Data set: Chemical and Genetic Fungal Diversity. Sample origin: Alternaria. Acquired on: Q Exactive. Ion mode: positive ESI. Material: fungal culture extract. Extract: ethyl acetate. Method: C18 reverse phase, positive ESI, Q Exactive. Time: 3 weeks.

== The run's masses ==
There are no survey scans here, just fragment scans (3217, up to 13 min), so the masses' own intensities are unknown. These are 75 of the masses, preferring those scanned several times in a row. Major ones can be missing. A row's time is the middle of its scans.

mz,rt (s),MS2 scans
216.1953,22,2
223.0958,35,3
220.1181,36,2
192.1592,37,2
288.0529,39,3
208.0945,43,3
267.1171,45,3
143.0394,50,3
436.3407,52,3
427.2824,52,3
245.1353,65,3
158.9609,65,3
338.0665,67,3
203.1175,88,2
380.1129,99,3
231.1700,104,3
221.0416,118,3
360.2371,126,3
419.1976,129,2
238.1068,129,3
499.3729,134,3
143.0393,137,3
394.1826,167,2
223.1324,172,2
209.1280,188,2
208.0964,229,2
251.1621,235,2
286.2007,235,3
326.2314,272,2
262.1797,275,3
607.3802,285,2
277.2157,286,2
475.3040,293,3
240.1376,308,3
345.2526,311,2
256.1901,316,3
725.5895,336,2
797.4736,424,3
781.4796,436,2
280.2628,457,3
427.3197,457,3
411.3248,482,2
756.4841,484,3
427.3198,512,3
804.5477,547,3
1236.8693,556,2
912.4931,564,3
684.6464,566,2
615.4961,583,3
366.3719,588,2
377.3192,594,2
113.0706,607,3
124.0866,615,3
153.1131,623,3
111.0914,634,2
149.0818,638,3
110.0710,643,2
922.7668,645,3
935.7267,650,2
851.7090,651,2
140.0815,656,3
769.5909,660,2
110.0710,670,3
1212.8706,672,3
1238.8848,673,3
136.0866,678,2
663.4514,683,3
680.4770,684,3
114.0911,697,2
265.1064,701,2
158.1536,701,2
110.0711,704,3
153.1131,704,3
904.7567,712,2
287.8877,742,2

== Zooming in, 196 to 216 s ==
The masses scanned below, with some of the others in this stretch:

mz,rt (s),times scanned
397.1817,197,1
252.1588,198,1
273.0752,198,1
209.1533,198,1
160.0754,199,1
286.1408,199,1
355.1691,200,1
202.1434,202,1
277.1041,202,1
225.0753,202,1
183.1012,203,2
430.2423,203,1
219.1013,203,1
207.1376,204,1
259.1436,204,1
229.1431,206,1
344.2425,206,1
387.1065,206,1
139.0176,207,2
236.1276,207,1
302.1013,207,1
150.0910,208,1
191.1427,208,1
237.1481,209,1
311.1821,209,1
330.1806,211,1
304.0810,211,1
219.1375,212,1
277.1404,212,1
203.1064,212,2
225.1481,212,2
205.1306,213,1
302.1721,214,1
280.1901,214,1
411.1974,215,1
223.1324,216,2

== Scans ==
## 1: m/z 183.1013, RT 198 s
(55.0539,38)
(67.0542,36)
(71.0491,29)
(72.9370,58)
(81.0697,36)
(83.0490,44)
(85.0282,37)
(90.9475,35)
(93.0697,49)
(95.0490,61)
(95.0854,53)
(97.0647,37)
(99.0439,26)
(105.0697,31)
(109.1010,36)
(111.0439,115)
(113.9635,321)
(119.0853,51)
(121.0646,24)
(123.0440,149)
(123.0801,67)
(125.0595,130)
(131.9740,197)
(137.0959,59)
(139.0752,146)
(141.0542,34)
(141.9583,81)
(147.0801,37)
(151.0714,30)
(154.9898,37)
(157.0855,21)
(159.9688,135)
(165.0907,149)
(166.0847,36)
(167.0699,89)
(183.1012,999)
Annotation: Likely formula C10H14O3 ([M+H]+, ion C10H15O3+).
Annotated peaks:
- 183.1012: C10H15O3+ (precursor)
- 167.0699: C9H11O3+ (loss of CH4)
- 165.0907: C10H13O2+ (loss of H2O)
- 157.0855: C8H13O3+ (loss of C2H2)
- 147.0801: C10H11O+ (loss of 2 H2O)
- 141.0542: C7H9O3+ (loss of C3H6)
- 139.0752: C8H11O2+ (loss of C2H4O)
- 137.0959: C9H13O+ (loss of CH2O2)
- 125.0595: C7H9O2+ (loss of C3H6O)
- 123.0801: C8H11O+ (loss of C2H4O2)
- 123.0440: C7H7O2+ (loss of C3H8O)
- 121.0646: C8H9O+ (loss of C2H6O2)
- 119.0853: C9H11+ (loss of CH2O2 + H2O)
- 111.0439: C6H7O2+ (loss of C4H8O)
- 109.1010: C8H13+ (loss of C2H2O3)
- 105.0697: C8H9+ (loss of C2H6O3)
- 99.0439: C5H7O2+ (loss of C5H8O)
- 97.0647: C6H9O+ (loss of C4H6O2)
- 95.0854: C7H11+ (loss of C3H4O3)
- 95.0490: C6H7O+ (loss of C4H8O2)
- 93.0697: C7H9+ (loss of C3H6O3)
- 85.0282: C4H5O2+ (loss of C6H10O)
- 83.0490: C5H7O+
- 81.0697: C6H9+
- 71.0491: C4H7O+
- 67.0542: C5H7+
- 55.0539: C4H7+

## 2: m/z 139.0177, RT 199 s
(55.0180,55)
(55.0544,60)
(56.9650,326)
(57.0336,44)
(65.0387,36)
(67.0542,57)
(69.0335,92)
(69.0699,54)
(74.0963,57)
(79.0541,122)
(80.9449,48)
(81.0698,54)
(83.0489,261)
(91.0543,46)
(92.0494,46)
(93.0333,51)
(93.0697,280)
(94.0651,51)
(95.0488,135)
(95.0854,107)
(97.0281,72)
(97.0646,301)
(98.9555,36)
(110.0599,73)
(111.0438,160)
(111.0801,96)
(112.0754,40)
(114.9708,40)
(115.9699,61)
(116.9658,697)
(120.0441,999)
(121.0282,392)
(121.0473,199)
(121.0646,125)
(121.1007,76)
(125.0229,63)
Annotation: Low-mass fragments fit 55.0544 C4H7+. Formula: undetermined. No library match.

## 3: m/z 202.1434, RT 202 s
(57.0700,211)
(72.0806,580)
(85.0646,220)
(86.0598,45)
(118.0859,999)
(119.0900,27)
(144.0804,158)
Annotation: Likely formula C10H19NO3 ([M+H]+, ion C10H20NO3+). Class: Carboxylic acids and derivatives.
Annotated peaks:
- 118.0859: C5H12NO2+ (loss of C5H8O)
- 86.0598: C4H8NO+
- 85.0646: C5H9O+
- 72.0806: C4H10N+
- 57.0700: C4H9+
Ranked candidates for C10H19NO3 [M+H]+:
- 3-methyl-2-(2-methylbutanoylamino)butanoic acid, CCC(C)C(=O)NC(C(=O)O)C(C)C (in silico): 7%
- CC(C)CC(=O)NC(C(=O)O)C(C)C: 4%
- other: 89%

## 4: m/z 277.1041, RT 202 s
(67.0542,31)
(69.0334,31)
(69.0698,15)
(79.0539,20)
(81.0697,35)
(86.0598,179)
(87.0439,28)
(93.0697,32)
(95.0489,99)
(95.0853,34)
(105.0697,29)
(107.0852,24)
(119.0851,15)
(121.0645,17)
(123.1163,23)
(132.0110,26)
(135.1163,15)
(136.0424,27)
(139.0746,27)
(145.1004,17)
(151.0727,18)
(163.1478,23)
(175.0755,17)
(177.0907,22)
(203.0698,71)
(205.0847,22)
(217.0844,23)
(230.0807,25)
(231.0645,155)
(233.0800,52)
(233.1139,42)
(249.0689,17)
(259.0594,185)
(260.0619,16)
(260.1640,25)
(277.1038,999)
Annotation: Composition C13H18NaO5+; not identified further. This ion alone may not settle the call.

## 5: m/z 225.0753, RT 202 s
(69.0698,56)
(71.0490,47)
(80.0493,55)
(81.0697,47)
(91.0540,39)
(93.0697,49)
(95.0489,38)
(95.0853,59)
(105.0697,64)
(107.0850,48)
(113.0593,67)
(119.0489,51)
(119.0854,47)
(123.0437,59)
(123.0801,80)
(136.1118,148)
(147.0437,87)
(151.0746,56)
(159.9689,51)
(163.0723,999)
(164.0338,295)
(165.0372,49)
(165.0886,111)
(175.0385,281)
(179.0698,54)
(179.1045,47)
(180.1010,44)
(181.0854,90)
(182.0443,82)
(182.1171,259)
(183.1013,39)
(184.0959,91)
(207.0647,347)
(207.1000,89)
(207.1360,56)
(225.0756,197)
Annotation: Composition C11H13O5+; not identified further. Some main peaks are unassigned, so the spectrum may be mixed.

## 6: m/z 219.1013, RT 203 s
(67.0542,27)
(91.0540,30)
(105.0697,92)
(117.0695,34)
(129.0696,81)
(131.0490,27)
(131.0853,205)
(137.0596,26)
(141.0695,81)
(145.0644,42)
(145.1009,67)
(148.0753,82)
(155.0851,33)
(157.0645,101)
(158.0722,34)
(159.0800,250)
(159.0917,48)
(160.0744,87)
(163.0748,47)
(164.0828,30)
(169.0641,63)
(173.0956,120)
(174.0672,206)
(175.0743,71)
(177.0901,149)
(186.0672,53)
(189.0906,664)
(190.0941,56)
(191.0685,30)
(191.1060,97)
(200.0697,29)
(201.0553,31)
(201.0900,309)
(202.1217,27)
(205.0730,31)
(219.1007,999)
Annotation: Composition C13H15O3+; not identified further.
Annotated peaks:
- 219.1007: C13H15O3+ (precursor)
- 201.0900: C13H13O2+ (loss of H2O)
- 191.1060: C12H15O2+ (loss of CO)
- 189.0906: C12H13O2+ (loss of CH2O)
- 177.0901: C11H13O2+ (loss of C2H2O)
- 175.0743: C11H11O2+ (loss of C2H4O)
- 174.0672: C11H10O2+•
- 173.0956: C12H13O+ (loss of CH2O2)
- 169.0641: C12H9O+
- 163.0748: C10H11O2+ (loss of C3H4O)
- 159.0800: C11H11O+ (loss of C2H4O2)
- 157.0645: C11H9O+ (loss of C2H6O2)
- 155.0851: C12H11+ (loss of CH2O2 + H2O)
- 145.1009: C11H13+ (loss of C2H2O3)
- 145.0644: C10H9O+ (loss of C3H6O2)
- 141.0695: C11H9+ (loss of C2H6O3)
- 131.0853: C10H11+ (loss of C3H4O3)
- 131.0490: C9H7O+ (loss of C4H8O2)
- 129.0696: C10H9+ (loss of C3H6O3)
- 117.0695: C9H9+
- 105.0697: C8H9+
- 91.0540: C7H7+
- 67.0542: C5H7+

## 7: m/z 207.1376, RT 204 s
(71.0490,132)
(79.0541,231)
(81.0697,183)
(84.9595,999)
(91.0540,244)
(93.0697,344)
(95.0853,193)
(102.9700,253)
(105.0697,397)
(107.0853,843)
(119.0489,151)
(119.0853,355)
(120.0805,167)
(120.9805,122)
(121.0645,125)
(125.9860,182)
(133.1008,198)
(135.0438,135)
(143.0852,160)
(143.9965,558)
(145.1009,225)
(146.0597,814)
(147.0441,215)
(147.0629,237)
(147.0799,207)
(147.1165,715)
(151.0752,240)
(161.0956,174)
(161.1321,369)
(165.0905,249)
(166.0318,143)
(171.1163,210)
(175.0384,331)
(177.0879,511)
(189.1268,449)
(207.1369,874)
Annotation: Losses from the precursor: H2O to 189.1268, C3H6 to 165.0905, CH2O2 to 161.1321, C2H4O2 to 147.1165. Low-mass fragments fit 161.1321 C12H17+, 151.0752 C9H11O2+, 147.1165 C11H15+, 145.1009 C11H13+, 133.1008 C10H13+, 121.0645 C8H9O+, 119.0853 C9H11+, 107.0853 C8H11+, 105.0697 C8H9+, 95.0853 C7H11+, 93.0697 C7H9+, 91.0540 C7H7+, 81.0697 C6H9+, 79.0541 C6H7+, 71.0490 C4H7O+. Formula: undetermined. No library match.

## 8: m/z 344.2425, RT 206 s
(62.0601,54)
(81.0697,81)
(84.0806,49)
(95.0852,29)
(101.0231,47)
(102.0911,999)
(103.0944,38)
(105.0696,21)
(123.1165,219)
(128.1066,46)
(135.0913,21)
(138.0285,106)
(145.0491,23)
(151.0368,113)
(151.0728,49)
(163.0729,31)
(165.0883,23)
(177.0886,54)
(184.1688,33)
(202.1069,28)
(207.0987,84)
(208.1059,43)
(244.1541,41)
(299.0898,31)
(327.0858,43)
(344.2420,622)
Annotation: Likely formula C18H33NO5 ([M+H]+, ion C18H34NO5+).
Annotated peaks:
- 344.2420: C18H34NO5+ (precursor)
- 244.1541: C12H22NO4+
- 128.1066: C7H14NO+
- 123.1165: C9H15+
- 102.0911: C5H12NO+
- 101.0231: C4H5O3+
- 84.0806: C5H10N+
- 81.0697: C6H9+
- 62.0601: C2H8NO+
Ranked candidates for C18H33NO5 [M+H]+:
- CCCOC(=O)CCC(=O)OC1CC(C)(C)N(CCO)C(C)(C)C1 (in silico): 7%
- CC(C)OC(=O)CCC(=O)OC1CC(C)(C)N(CCO)C(C)(C)C1 (in silico): 4%
- other: 89%

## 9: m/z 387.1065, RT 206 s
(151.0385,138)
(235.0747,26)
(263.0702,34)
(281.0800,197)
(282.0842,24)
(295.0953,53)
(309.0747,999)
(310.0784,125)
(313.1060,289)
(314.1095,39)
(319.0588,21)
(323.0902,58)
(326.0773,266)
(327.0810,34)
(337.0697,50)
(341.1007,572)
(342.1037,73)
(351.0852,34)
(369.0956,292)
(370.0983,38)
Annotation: Likely formula C20H18O8 ([M+H]+, ion C20H19O8+).
Annotated peaks:
- 369.0956: C20H17O7+ (loss of H2O)
- 341.1007: C19H17O6+ (loss of CH2O2)
- 337.0697: C19H13O6+
- 326.0773: C18H14O6+•
- 323.0902: C19H15O5+ (loss of CH2O2 + H2O)
- 313.1060: C18H17O5+ (loss of C2H2O3)
- 309.0747: C18H13O5+ (loss of C2H6O3)
- 295.0953: C18H15O4+ (loss of C2H4O4)
- 281.0800: C17H13O4+
- 151.0385: C8H7O3+

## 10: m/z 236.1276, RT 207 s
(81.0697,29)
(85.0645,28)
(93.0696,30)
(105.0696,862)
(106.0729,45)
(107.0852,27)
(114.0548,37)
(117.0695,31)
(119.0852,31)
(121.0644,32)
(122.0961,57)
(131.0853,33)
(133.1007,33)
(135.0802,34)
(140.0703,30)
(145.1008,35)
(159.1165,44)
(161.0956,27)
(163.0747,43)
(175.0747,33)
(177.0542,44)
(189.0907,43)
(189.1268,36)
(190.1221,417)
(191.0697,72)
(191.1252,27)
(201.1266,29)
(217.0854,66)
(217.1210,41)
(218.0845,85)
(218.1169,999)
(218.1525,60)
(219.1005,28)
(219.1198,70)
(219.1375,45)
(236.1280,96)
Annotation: [M+H]+ of C13H17NO3; best candidate, uncertain: 5-oxo-5-(2-phenylethylamino)pentanoic acid, O=C(O)CCCC(=O)NCCc1ccccc1.
Annotated peaks:
- 236.1280: C13H18NO3+ (precursor)
- 218.1169: C13H16NO2+ (loss of H2O)
- 191.0697: C11H11O3+ (loss of C2H7N)
- 190.1221: C12H16NO+ (loss of CH2O2)
- 189.0907: C12H13O2+ (loss of CH5NO)
- 177.0542: C10H9O3+ (loss of C3H9N)
- 163.0747: C10H11O2+ (loss of C3H7NO)
- 159.1165: C12H15+ (loss of CH3NO3)
- 122.0961: C8H12N+
- 105.0696: C8H9+
Ranked candidates for C13H17NO3 [M+H]+:
- 5-oxo-5-(2-phenylethylamino)pentanoic acid, O=C(O)CCCC(=O)NCCc1ccccc1: 59%
- other: 41%

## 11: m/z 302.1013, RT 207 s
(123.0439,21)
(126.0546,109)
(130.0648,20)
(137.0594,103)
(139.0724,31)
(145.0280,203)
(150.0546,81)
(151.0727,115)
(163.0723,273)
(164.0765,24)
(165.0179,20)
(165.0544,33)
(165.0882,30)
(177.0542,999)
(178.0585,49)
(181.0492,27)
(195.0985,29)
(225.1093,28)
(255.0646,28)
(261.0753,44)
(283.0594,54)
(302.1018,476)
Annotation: Best ion formula, uncertain: C16H16NO5+.
Annotated peaks:
- 302.1018: C16H16NO5+ (precursor)
- 261.0753: C14H13O5+ (loss of C2H3N)
- 177.0542: C10H9O3+
- 150.0546: C8H8NO2+
- 145.0280: C9H5O2+
- 137.0594: C8H9O2+
- 126.0546: C6H8NO2+

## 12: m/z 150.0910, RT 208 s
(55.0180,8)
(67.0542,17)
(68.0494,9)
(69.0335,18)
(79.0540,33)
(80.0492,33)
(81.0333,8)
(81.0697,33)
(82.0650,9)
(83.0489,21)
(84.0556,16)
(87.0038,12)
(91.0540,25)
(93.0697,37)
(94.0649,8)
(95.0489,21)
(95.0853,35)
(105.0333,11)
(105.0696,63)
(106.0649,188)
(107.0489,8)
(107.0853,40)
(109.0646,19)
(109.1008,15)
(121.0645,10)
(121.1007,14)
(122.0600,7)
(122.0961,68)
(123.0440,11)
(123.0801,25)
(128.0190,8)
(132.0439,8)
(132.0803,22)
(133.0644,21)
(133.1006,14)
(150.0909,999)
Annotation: Composition C9H12NO+; not identified further.
Annotated peaks:
- 150.0909: C9H12NO+ (precursor)
- 133.0644: C9H9O+ (loss of NH3)
- 132.0803: C9H10N+ (loss of H2O)
- 123.0801: C8H11O+ (loss of HCN)
- 122.0961: C8H12N+ (loss of CO)
- 121.0645: C8H9O+ (loss of CH3N)
- 109.0646: C7H9O+ (loss of C2H3N)
- 107.0853: C8H11+ (loss of HNCO)
- 107.0489: C7H7O+ (loss of C2H5N)
- 106.0649: C7H8N+ (loss of C2H4O)
- 105.0696: C8H9+ (loss of CH3NO)
- 105.0333: C7H5O+ (loss of C2H7N)
- 95.0853: C7H11+ (loss of C2HNO)
- 95.0489: C6H7O+ (loss of C3H5N)
- 94.0649: C6H8N+ (loss of C3H4O)
- 93.0697: C7H9+ (loss of C2H3NO)
- 91.0540: C7H7+ (loss of C2H5NO)
- 83.0489: C5H7O+ (loss of C4H5N)
- 82.0650: C5H8N+ (loss of C4H4O)
- 81.0697: C6H9+ (loss of C3H3NO)
- 81.0333: C5H5O+ (loss of C4H7N)
- 80.0492: C5H6N+ (loss of C4H6O)
- 79.0540: C6H7+ (loss of C3H5NO)
- 69.0335: C4H5O+ (loss of C5H7N)
- 68.0494: C4H6N+ (loss of C5H6O)
- 67.0542: C5H7+ (loss of C4H5NO)
- 55.0180: C3H3O+ (loss of C6H9N)

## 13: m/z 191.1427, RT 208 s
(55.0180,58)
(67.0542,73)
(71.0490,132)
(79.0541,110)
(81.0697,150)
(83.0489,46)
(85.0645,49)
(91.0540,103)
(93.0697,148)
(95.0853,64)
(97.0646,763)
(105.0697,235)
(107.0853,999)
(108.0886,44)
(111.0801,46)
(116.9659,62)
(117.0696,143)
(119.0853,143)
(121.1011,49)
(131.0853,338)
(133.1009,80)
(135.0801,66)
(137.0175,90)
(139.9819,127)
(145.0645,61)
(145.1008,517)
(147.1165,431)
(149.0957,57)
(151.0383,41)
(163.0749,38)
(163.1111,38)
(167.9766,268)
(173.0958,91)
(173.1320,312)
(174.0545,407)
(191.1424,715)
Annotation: Composition C13H19O+; not identified further.
Annotated peaks:
- 191.1424: C13H19O+ (precursor)
- 173.1320: C13H17+ (loss of H2O)
- 149.0957: C10H13O+ (loss of C3H6)
- 147.1165: C11H15+ (loss of C2H4O)
- 145.1008: C11H13+ (loss of C2H6O)
- 135.0801: C9H11O+ (loss of C4H8)
- 133.1009: C10H13+ (loss of C3H6O)
- 131.0853: C10H11+ (loss of C3H8O)
- 119.0853: C9H11+ (loss of C4H8O)
- 117.0696: C9H9+ (loss of C4H10O)
- 111.0801: C7H11O+ (loss of C6H8)
- 107.0853: C8H11+ (loss of C5H8O)
- 105.0697: C8H9+ (loss of C5H10O)
- 97.0646: C6H9O+ (loss of C7H10)
- 95.0853: C7H11+ (loss of C6H8O)
- 93.0697: C7H9+ (loss of C6H10O)
- 91.0540: C7H7+
- 85.0645: C5H9O+
- 83.0489: C5H7O+
- 81.0697: C6H9+
- 79.0541: C6H7+
- 71.0490: C4H7O+
- 67.0542: C5H7+
- 55.0180: C3H3O+

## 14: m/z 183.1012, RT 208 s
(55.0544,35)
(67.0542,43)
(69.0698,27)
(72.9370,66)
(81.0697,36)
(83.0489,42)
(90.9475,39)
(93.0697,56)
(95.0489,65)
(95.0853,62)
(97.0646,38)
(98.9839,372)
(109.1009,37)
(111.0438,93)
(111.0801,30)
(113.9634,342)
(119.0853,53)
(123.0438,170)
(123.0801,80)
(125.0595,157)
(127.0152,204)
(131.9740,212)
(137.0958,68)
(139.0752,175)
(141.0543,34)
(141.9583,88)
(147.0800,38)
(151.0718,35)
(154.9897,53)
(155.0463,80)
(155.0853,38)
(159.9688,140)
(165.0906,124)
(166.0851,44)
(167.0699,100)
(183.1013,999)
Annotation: Likely formula C10H14O3 ([M+H]+, ion C10H15O3+).

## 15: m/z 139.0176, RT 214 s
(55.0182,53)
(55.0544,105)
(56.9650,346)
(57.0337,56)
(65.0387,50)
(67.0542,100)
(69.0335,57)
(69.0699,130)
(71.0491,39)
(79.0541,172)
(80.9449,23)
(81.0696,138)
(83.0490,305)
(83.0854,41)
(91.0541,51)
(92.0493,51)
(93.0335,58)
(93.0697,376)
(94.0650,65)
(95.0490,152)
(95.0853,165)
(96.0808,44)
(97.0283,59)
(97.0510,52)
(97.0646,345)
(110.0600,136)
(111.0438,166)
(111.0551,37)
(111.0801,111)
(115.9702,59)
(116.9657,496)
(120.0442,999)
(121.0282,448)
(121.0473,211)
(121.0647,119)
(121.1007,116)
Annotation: Low-mass fragments fit 92.0493 C6H6N+, 57.0337 C3H5O+, 55.0544 C4H7+. Formula: undetermined. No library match.

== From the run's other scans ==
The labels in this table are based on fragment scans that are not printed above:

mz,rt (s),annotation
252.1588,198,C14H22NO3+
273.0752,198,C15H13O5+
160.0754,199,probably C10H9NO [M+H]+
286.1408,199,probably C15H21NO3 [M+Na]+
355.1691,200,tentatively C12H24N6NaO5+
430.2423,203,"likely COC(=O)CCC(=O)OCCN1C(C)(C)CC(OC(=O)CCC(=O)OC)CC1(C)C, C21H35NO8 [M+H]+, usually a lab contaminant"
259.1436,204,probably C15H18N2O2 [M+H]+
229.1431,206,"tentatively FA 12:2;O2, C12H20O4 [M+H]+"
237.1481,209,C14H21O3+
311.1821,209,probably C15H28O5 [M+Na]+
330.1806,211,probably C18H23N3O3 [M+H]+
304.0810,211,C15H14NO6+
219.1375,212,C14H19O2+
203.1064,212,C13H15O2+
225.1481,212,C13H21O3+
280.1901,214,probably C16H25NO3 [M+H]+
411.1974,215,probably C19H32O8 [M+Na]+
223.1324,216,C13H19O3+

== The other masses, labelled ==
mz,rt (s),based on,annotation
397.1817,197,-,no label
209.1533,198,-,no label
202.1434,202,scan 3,probably C10H19NO3 [M+H]+
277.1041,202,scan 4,probably C13H18NaO5+
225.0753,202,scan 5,probably C11H13O5+ (the spectrum may be mixed)
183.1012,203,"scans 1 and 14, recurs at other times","probably C10H14O3 [M+H]+ (perhaps background, or a peak's tail)"
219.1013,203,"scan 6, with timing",probably [M+H-NH3]+ of the molecule that gives 236.1276 (tentatively 5-oxo-5-(2-phenylethylamino)pentanoic acid)
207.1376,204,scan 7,no label
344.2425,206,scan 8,probably C18H33NO5 [M+H]+
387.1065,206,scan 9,probably C20H18O8 [M+H]+
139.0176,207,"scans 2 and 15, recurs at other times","no label (perhaps background, or a peak's tail)"
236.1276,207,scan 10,"tentatively 5-oxo-5-(2-phenylethylamino)pentanoic acid, C13H17NO3 [M+H]+"
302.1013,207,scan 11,tentatively C16H16NO5+
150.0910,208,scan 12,C9H12NO+
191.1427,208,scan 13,C13H19O+
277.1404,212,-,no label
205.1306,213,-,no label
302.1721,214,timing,probably [M+Na]+ of the molecule that gives 280.1901 (C16H25NO3)

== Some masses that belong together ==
- At 207 s, 2 masses probably come from one molecule, tentatively 5-oxo-5-(2-phenylethylamino)pentanoic acid (C13H17NO3): 236.1276 [M+H]+ and 219.1013 [M+H-NH3]+.
- At 214 s, 2 masses probably come from one molecule, C16H25NO3: 280.1901 [M+H]+ and 302.1721 [M+Na]+.